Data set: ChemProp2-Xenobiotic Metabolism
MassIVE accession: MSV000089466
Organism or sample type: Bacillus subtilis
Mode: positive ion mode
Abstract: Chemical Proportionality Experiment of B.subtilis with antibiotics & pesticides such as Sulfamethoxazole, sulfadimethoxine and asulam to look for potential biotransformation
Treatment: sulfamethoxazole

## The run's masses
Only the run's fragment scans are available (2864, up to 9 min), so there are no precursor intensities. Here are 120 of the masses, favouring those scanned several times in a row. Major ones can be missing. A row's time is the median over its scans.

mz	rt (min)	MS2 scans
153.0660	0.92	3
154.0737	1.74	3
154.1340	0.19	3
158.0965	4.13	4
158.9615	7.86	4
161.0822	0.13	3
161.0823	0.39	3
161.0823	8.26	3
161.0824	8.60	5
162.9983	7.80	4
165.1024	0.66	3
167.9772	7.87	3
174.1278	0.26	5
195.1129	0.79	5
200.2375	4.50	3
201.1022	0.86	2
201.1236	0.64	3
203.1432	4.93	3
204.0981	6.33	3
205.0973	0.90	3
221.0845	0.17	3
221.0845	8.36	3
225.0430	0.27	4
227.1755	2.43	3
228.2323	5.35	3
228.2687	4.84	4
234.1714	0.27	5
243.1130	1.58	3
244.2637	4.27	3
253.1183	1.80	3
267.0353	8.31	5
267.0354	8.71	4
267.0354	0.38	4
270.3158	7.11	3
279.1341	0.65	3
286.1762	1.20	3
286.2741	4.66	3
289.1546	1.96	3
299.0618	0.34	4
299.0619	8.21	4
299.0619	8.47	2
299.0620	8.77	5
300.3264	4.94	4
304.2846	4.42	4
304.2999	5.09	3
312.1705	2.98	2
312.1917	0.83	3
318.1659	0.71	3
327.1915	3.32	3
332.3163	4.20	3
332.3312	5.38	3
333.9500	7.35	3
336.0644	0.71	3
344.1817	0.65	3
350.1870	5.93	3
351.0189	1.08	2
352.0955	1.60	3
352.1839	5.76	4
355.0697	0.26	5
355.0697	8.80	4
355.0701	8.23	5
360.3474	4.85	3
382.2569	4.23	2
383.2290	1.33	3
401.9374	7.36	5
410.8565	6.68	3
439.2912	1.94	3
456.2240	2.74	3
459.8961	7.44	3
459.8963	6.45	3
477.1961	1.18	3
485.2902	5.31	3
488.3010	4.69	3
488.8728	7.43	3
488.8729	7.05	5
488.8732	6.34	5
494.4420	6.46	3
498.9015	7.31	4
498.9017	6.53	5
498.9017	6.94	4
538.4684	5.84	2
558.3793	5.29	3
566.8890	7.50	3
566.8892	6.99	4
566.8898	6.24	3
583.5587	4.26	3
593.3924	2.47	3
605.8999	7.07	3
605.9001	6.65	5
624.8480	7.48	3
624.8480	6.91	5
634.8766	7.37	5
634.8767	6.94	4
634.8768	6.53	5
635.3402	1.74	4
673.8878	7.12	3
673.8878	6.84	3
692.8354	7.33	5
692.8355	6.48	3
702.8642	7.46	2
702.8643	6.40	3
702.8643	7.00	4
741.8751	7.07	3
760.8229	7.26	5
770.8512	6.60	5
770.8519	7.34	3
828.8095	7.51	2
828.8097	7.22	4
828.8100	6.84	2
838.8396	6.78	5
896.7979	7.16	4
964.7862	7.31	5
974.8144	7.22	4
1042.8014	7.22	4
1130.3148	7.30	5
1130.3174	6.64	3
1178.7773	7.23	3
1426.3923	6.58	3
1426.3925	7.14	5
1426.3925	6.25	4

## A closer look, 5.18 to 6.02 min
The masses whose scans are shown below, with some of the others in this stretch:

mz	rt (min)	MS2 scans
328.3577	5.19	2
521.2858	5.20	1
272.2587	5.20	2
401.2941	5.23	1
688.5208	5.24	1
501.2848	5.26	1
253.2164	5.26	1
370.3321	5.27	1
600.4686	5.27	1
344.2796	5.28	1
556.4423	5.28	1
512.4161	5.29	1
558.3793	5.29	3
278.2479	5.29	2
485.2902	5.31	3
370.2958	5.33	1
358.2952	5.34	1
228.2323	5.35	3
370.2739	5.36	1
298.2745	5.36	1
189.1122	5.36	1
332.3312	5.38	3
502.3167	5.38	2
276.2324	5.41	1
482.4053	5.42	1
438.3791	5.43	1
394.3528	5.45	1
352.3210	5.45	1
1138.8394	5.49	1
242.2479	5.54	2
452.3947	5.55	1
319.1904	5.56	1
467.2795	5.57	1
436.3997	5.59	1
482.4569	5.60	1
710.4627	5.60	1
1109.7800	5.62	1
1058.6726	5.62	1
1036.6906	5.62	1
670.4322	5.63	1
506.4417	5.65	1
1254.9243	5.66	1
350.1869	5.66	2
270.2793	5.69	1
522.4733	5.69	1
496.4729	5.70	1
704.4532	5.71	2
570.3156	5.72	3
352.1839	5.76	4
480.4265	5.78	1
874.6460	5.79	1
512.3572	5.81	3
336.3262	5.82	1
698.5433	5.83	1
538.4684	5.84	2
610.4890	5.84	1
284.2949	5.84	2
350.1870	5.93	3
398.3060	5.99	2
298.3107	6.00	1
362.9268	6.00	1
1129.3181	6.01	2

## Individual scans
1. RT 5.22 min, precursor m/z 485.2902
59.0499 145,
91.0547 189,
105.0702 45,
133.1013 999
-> Likely CCCc1ccc(C2OC(C(O)CO)C3OC(c4ccc(CCC)cc4)OC(CCC)C3O2)cc1 (C29H40O6, [M+H]+). (p = 0.86).
Peak formulas, by exact mass: 59.0499 C3H7O+ | 91.0547 C7H7+ benzyl/tropylium | 105.0702 C8H9+ | 133.1013 C10H13+
Ranked candidates for C29H40O6 [M+H]+: CCCc1ccc(C2OC(C(O)CO)C3OC(c4ccc(CCC)cc4)OC(CCC)C3O2)cc1 (86%) | other (14%)

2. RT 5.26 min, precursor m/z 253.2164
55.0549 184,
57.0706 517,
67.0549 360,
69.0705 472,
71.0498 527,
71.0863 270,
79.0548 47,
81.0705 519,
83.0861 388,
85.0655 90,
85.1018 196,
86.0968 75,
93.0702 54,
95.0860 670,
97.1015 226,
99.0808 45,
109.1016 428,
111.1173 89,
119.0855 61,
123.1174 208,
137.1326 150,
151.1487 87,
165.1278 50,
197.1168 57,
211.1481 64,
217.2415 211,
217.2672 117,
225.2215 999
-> Ion formula C16H29O2+; adduct and structure open. (p = 1.00). Likely class: Fatty Acyls.
Peak formulas, by exact mass: 55.0549 C4H7+ (loss of C12H22O2) | 57.0706 C4H9+ (loss of C12H20O2) | 67.0549 C5H7+ (loss of C11H22O2) | 69.0705 C5H9+ (loss of C11H20O2) | 71.0498 C4H7O+ (loss of C12H22O) | 71.0863 C5H11+ (loss of C11H18O2) | 79.0548 C6H7+ (loss of C10H22O2) | 81.0705 C6H9+ (loss of C10H20O2) | 83.0861 C6H11+ (loss of C10H18O2) | 85.0655 C5H9O+ (loss of C11H20O) | 85.1018 C6H13+ (loss of C10H16O2) | 93.0702 C7H9+ (loss of C9H20O2) | 95.0860 C7H11+ (loss of C9H18O2) | 97.1015 C7H13+ (loss of C9H16O2) | 99.0808 C6H11O+ (loss of C10H18O) | 109.1016 C8H13+ (loss of C8H16O2) | 111.1173 C8H15+ (loss of C8H14O2) | 119.0855 C9H11+ | 123.1174 C9H15+ (loss of C7H14O2) | 137.1326 C10H17+ (loss of C6H12O2) | 151.1487 C11H19+ (loss of C5H10O2) | 165.1278 C11H17O+ (loss of C5H12O) | 225.2215 C15H29O+ (loss of CO)

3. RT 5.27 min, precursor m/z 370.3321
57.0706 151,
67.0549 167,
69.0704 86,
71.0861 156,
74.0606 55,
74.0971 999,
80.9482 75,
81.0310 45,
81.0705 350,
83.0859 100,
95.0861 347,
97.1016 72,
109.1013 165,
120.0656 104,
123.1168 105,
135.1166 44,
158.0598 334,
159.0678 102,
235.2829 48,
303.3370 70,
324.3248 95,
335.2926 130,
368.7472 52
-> Ion formula C22H44NO3+; adduct and structure open. (p = 1.00).
Peak formulas, by exact mass: 57.0706 C4H9+ | 67.0549 C5H7+ | 69.0704 C5H9+ | 71.0861 C5H11+ | 74.0606 C3H8NO+ | 74.0971 C4H12N+ | 81.0705 C6H9+ | 83.0859 C6H11+ | 95.0861 C7H11+ | 97.1016 C7H13+ | 109.1013 C8H13+ | 120.0656 C4H10NO3+ | 123.1168 C9H15+ | 135.1166 C10H15+

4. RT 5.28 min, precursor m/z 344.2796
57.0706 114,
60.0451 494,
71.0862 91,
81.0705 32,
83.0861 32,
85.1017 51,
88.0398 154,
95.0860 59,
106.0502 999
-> [M+H]+ of Ser-C16:0 (C19H37NO4); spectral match. C(CCCCCCCCCCC)CCCC(=O)NC(CO)C(=O)O The spectrum does not place double bonds or branches.
Peak formulas, by exact mass: 57.0706 C4H9+ | 60.0451 C2H6NO+ | 71.0862 C5H11+ | 81.0705 C6H9+ | 83.0861 C6H11+ | 85.1017 C6H13+ | 88.0398 C3H6NO2+ | 95.0860 C7H11+ | 106.0502 C3H8NO3+

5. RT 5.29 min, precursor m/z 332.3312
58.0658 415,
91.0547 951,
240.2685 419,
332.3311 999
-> Benzyl-dimethyl-tetradecylammonium, CCCCCCCCCCCCCC[N+](C)(C)Cc1ccccc1 or a close isomer (C23H42N, [M]+). (p = 0.97).
Peak formulas, by exact mass: 58.0658 C3H8N+ | 91.0547 C7H7+ | 240.2685 C16H34N+ (loss of C7H8) | 332.3311 precursor

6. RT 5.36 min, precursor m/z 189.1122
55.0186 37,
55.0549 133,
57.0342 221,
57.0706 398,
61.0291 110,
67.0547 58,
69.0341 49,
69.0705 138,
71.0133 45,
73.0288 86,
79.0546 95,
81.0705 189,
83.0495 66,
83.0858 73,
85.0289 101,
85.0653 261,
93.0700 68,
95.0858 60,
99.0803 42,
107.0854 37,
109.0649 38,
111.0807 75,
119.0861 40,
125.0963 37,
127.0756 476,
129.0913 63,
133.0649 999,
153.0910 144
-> Ion formula C9H17O4+; adduct and structure open. Possibly formed in the source. (p = 0.99).
Peak formulas, by exact mass: 55.0549 C4H7+ (loss of C5H10O4) | 57.0342 C3H5O+ (loss of C6H12O3) | 57.0706 C4H9+ (loss of C5H8O4) | 61.0291 C2H5O2+ (loss of C7H12O2) | 67.0547 C5H7+ (loss of C4H10O4) | 69.0341 C4H5O+ (loss of C5H12O3) | 69.0705 C5H9+ (loss of C4H8O4) | 71.0133 C3H3O2+ (loss of C6H14O2) | 73.0288 C3H5O2+ (loss of C6H12O2) | 79.0546 C6H7+ | 81.0705 C6H9+ (loss of C3H8O4) | 83.0495 C5H7O+ (loss of C4H10O3) | 83.0858 C6H11+ (loss of C3H6O4) | 85.0289 C4H5O2+ (loss of C5H12O2) | 85.0653 C5H9O+ (loss of C4H8O3) | 93.0700 C7H9+ | 95.0858 C7H11+ (loss of C2H6O4) | 99.0803 C6H11O+ (loss of C3H6O3) | 111.0807 C7H11O+ (loss of C2H6O3) | 127.0756 C7H11O2+ (loss of C2H6O2) | 129.0913 C7H13O2+ (loss of C2H4O2) | 153.0910 C9H13O2+ (loss of 2 H2O)

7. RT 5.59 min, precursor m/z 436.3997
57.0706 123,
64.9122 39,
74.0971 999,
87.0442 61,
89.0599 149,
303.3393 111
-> Tentative composition C24H54NO5+. (p = 0.87).
Peak formulas, by exact mass: 57.0706 C4H9+ | 87.0442 C4H7O2+

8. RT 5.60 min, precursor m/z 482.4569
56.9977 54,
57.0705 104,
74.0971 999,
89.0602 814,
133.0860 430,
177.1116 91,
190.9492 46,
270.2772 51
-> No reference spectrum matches. No formula scored well. By mass alone: 133.0860 C6H13O3+, 89.0602 C4H9O2+. Possible markers: 133.0860 (polyethylene glycol unit), 89.0602 (polyethylene glycol unit).

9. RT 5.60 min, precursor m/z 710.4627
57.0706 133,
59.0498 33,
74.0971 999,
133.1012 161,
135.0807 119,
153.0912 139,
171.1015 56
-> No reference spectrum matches. No formula scored well. By mass alone: 171.1015 C9H15O3+, 153.0912 C9H13O2+, 135.0807 C9H11O+, 133.1012 C10H13+.

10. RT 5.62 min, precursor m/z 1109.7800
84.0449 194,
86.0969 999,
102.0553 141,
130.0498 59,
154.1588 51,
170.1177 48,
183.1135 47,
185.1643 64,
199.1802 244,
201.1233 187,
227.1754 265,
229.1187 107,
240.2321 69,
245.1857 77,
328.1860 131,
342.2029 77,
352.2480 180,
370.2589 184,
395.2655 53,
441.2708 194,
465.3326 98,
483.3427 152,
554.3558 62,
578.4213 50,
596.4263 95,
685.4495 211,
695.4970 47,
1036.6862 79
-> Likely formula C57H101N7O13 ([M+NH4]+, ion C57H105N8O13+). (p = 0.89).
Peak formulas, by exact mass: 84.0449 C4H6NO+ | 86.0969 C5H12N+ | 102.0553 C4H8NO2+ | 130.0498 C5H8NO3+ | 154.1588 C10H20N+ | 170.1177 C9H16NO2+ | 183.1135 C9H15N2O2+ | 185.1643 C10H21N2O+ | 199.1802 C11H23N2O+ | 201.1233 C9H17N2O3+ | 227.1754 C12H23N2O2+ | 229.1187 C10H17N2O4+ | 240.2321 C15H30NO+ | 245.1857 C12H25N2O3+ | 328.1860 C13H24N6O4+• | 342.2029 C16H28N3O5+ | 370.2589 C20H36NO5+ | 465.3326 C26H45N2O5+

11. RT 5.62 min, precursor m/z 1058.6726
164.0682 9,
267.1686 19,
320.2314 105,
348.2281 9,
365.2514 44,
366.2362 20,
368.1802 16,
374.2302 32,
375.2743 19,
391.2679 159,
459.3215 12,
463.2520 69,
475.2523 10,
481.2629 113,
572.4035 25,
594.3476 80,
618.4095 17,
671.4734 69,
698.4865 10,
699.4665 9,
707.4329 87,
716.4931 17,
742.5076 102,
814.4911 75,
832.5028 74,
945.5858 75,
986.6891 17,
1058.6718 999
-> Likely formula C53H93N7O13 ([M+Na]+, ion C53H93N7NaO13+). (p = 0.99).
Peak formulas, by exact mass: 267.1686 C12H24N2NaO3+ | 320.2314 C16H31N3NaO2+ | 365.2514 C14H33N6O5+ | 814.4911 C36H69N7NaO12+ | 1058.6718 precursor

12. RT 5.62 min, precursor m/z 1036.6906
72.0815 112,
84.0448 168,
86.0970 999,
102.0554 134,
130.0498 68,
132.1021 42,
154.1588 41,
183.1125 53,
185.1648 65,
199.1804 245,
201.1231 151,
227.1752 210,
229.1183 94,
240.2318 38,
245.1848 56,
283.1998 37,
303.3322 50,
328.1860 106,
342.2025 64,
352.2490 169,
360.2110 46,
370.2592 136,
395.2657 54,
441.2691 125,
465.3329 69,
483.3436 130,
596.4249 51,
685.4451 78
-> Comes out with scan 11, and the two masses fit one molecule, C53H93N7O13, as [M+Na]+ there and [M+H]+ here. That would make the ion C53H94N7O13+.
Peak formulas, by exact mass: 72.0815 C4H10N+ | 84.0448 C4H6NO+ | 86.0970 C5H12N+ | 102.0554 C4H8NO2+ | 130.0498 C5H8NO3+ | 132.1021 C6H14NO2+ | 154.1588 C10H20N+ | 183.1125 C9H15N2O2+ | 185.1648 C10H21N2O+ | 199.1804 C11H23N2O+ | 201.1231 C9H17N2O3+ | 227.1752 C12H23N2O2+ | 229.1183 C10H17N2O4+ | 328.1860 C13H24N6O4+• | 342.2025 C16H28N3O5+ | 352.2490 C20H34NO4+ | 370.2592 C20H36NO5+ | 465.3329 C26H45N2O5+ | 483.3436 C26H47N2O6+ | 596.4249 C27H58N5O9+ | 685.4451 C39H61N2O8+

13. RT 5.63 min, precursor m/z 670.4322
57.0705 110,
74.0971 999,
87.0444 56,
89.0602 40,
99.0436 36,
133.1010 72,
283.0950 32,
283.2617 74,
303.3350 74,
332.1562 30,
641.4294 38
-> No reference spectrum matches. No formula scored well. By mass alone: 133.1010 C10H13+, 87.0444 C4H7O2+.

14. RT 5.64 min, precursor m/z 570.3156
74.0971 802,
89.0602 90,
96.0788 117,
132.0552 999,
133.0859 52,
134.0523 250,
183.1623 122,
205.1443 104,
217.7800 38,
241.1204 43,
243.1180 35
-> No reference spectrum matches. No formula scored well. By mass alone: 133.0859 C6H13O3+, 89.0602 C4H9O2+.

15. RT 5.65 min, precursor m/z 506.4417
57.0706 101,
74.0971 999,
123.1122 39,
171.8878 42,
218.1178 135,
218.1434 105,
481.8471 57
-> Tentative composition C28H60NO6+. This ion alone may not settle the call. (p = 0.65).
Peak formulas, by exact mass: 57.0706 C4H9+ | 74.0971 C4H12N+

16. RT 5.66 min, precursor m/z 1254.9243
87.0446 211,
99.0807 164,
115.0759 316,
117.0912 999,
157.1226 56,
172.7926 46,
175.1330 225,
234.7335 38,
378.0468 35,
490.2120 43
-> Likely CC(O)COC(C)COC(C)COC(C)COC(C)COC(C)COC(C)COC(C)COC(C)COC(C)COC(C)COC(C)COC(C)COC(C)COC(C)COC(C)COC(C)COC(C)COC(C)COC(C)COC(C)CO (C63H128O22, [M+NH4]+). (p = 0.76).
Peak formulas, by exact mass: 87.0446 C4H7O2+ | 99.0807 C6H11O+ | 115.0759 C6H11O2+ | 117.0912 C6H13O2+ | 157.1226 C9H17O2+ | 175.1330 C9H19O3+
Ranked candidates for C63H128O22 [M+NH4]+: CC(O)COC(C)COC(C)COC(C)COC(C)COC(C)COC(C)COC(C)COC(C)COC(C)COC(C)COC(C)COC(C)COC(C)COC(C)COC(C)COC(C)COC(C)COC(C)COC(C)COC(C)CO (76%) | other (24%)

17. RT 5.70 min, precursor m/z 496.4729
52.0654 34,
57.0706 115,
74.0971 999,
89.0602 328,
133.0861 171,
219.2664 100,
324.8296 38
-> Tentative composition C31H62NO3+. (p = 0.67).
Peak formulas, by exact mass: 57.0706 C4H9+ | 74.0971 C4H12N+

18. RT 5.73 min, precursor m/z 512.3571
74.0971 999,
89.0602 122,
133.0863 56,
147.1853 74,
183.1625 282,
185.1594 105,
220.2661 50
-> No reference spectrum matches. No formula scored well. By mass alone: 133.0863 C6H13O3+, 89.0602 C4H9O2+.

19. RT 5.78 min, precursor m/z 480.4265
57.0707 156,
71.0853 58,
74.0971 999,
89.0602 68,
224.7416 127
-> Ion formula C26H58NO6+; adduct and structure open. A better scan would help confirm this. (p = 0.96).
Peak formulas, by exact mass: 57.0707 C4H9+ | 71.0853 C5H11+

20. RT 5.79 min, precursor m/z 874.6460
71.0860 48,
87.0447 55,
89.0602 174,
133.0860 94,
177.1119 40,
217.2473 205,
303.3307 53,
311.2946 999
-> Likely formula C44H88O15 ([M+NH4]+, ion C44H92NO15+). (p = 0.85).
Peak formulas, by exact mass: 71.0860 C5H11+ | 87.0447 C4H7O2+ | 89.0602 C4H9O2+ | 133.0860 C6H13O3+ | 311.2946 C20H39O2+
Ranked candidates for C44H88O15 [M+NH4]+: CCCCCCCCCCCCCCCCCC(=O)OCCOCCOCCOCCOCCOCCOCCOCCOCCOCCOCCOCCOCCO (in silico) (22%) | other (78%)

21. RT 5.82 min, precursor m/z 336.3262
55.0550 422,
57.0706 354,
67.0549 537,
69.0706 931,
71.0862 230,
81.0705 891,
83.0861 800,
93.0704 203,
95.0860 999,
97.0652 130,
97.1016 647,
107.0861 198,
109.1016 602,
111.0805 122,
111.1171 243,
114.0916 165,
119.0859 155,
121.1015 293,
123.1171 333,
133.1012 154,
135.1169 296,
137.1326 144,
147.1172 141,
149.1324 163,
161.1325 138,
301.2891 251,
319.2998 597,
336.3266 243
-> A weak lead: FA 22:2 amide, C22H41NO, [M+H]+. (p = 0.61).
Peak formulas, by exact mass: 55.0550 C4H7+ | 57.0706 C4H9+ | 67.0549 C5H7+ | 69.0706 C5H9+ | 71.0862 C5H11+ | 81.0705 C6H9+ | 83.0861 C6H11+ | 93.0704 C7H9+ | 95.0860 C7H11+ | 97.0652 C6H9O+ | 97.1016 C7H13+ | 107.0861 C8H11+ | 109.1016 C8H13+ | 111.0805 C7H11O+ | 111.1171 C8H15+ | 114.0916 C6H12NO+ | 119.0859 C9H11+ | 121.1015 C9H13+ | 123.1171 C9H15+ | 133.1012 C10H13+ | 135.1169 C10H15+ | 137.1326 C10H17+ (loss of C12H25NO) | 147.1172 C11H15+ | 149.1324 C11H17+ (loss of C11H25NO) | 161.1325 C12H17+ | 301.2891 C22H37+ (loss of H2O + NH3) | 319.2998 C22H39O+ (loss of NH3) | 336.3266 precursor

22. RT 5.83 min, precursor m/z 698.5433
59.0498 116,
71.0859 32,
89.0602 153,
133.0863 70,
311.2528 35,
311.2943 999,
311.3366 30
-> [M+NH4]+ of C36H72O11; probably CCCCCCCCCCCCCCCCCC(=O)OCCOCCOCCOCCOCCOCCOCCOCCOCCO or a near isomer. (p = 0.72). Likely class: Fatty Acyls.
Peak formulas, by exact mass: 59.0498 C3H7O+ | 89.0602 C4H9O2+ | 133.0863 C6H13O3+ | 311.2943 C20H39O2+

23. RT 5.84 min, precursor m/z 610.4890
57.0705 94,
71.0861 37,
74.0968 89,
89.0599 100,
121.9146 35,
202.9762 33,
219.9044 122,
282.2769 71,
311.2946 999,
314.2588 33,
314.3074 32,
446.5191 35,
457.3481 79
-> Tentative composition C32H68NO9+. This spectrum alone may not be enough to confirm it. (p = 0.52).
Peak formulas, by exact mass: 57.0705 C4H9+ | 311.2946 C20H39O2+
Ranked candidates for C32H64O9 [M+NH4]+: CCCCCCCCCCCCCCCCCCOCCOCCOCCOCCOCCOCCOCC(=O)O (32%) | other (68%)

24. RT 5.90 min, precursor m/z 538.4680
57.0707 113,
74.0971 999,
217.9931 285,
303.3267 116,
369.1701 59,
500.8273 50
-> Tentative composition C29H64NO7+. A better scan would help confirm this. (p = 0.79).
Peak formulas, by exact mass: 57.0707 C4H9+

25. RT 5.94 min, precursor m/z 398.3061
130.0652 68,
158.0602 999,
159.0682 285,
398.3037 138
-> Tentative composition C26H40NO2+. (p = 0.60).
Peak formulas, by exact mass: 130.0652 C9H8N+ | 158.0602 C10H8NO+ | 159.0682 C10H9NO+• | 398.3037 precursor
Ranked candidates for C26H39NO2 [M+H]+: CCCCCCCCCCCCCCCC(=O)OCc1ccc2cccnc2c1 (in silico) (5%) | quinolin-4-ylmethyl hexadecanoate, CCCCCCCCCCCCCCCC(=O)OCc1ccnc2ccccc12 (5%) | other (90%)

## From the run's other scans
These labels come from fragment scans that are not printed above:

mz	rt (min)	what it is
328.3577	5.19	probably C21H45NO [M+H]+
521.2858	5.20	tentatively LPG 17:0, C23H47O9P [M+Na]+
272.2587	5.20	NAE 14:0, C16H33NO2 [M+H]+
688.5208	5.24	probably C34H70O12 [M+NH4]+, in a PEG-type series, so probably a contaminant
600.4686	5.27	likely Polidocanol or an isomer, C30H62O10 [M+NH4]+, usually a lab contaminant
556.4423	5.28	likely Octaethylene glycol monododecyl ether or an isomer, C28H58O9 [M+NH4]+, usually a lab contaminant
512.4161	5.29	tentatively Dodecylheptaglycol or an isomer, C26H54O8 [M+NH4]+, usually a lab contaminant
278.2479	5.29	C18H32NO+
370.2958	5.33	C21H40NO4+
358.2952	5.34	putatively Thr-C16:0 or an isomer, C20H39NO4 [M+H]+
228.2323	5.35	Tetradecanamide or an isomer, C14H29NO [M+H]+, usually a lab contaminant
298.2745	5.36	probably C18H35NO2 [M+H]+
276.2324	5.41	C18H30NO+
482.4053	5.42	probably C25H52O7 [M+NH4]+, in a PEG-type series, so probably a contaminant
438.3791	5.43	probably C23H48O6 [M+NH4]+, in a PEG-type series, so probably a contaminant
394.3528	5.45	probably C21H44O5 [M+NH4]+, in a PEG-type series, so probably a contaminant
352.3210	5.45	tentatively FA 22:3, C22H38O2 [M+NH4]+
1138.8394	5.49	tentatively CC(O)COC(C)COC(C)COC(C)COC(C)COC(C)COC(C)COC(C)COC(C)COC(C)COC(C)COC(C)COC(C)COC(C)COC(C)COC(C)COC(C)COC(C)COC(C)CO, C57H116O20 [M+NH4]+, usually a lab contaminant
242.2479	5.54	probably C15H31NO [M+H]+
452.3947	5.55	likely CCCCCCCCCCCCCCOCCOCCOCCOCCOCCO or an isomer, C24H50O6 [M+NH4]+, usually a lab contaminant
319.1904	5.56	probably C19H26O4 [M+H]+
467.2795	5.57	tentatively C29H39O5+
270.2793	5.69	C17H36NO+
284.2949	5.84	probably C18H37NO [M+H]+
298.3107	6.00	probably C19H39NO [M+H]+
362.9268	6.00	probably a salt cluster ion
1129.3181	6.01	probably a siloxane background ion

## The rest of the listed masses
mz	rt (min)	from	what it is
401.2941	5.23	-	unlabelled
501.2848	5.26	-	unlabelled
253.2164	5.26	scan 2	C16H29O2+
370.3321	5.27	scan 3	C22H44NO3+
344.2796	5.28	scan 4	putatively Ser-C16:0 or an isomer, C19H37NO4 [M+H]+
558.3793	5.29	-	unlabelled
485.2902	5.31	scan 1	likely CCCc1ccc(C2OC(C(O)CO)C3OC(c4ccc(CCC)cc4)OC(CCC)C3O2)cc1, C29H40O6 [M+H]+
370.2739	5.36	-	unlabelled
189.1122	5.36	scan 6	C9H17O4+
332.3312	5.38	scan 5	Benzyl-dimethyl-tetradecylammonium or an isomer, C23H42N [M]+, usually a lab contaminant
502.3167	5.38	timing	probably [M+NH4]+ of the molecule that gives 485.2902 (C29H40O6)
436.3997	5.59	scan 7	tentatively C24H54NO5+
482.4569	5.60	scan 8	unlabelled
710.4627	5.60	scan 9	unlabelled
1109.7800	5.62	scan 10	probably C57H101N7O13 [M+NH4]+
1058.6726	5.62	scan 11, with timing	probably [M+Na]+ of the molecule that gives 1036.6906 (C53H93N7O13)
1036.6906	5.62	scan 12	probably C53H93N7O13 [M+H]+
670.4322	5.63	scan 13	unlabelled
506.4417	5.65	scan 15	tentatively C28H60NO6+
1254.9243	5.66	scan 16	likely CC(O)COC(C)COC(C)COC(C)COC(C)COC(C)COC(C)COC(C)COC(C)COC(C)COC(C)COC(C)COC(C)COC(C)COC(C)COC(C)COC(C)COC(C)COC(C)COC(C)COC(C)CO, C63H128O22 [M+NH4]+, usually a lab contaminant
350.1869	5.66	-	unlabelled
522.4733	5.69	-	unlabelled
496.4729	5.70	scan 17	tentatively C31H62NO3+
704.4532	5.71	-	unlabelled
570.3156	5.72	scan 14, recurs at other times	unlabelled (perhaps background, or a peak's tail)
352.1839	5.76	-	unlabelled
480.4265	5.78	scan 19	probably C26H58NO6+
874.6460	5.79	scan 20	probably C44H88O15 [M+NH4]+
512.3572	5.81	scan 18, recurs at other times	unlabelled (perhaps background, or a peak's tail)
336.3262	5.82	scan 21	tentatively FA 22:2 amide, C22H41NO [M+H]+, usually a lab contaminant
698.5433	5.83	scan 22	likely CCCCCCCCCCCCCCCCCC(=O)OCCOCCOCCOCCOCCOCCOCCOCCOCCO or an isomer, C36H72O11 [M+NH4]+, usually a lab contaminant
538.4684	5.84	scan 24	tentatively C29H64NO7+
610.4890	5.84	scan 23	tentatively C32H68NO9+
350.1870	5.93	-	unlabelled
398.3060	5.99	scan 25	tentatively C26H40NO2+

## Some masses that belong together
- At 5.31 min, 2 masses probably come from one molecule, likely CCCc1ccc(C2OC(C(O)CO)C3OC(c4ccc(CCC)cc4)OC(CCC)C3O2)cc1 (C29H40O6): 485.2902 [M+H]+ and 502.3167 [M+NH4]+.
- At 5.62 min, 2 masses probably come from one molecule, C53H93N7O13: 1036.6906 [M+H]+ and 1058.6726 [M+Na]+.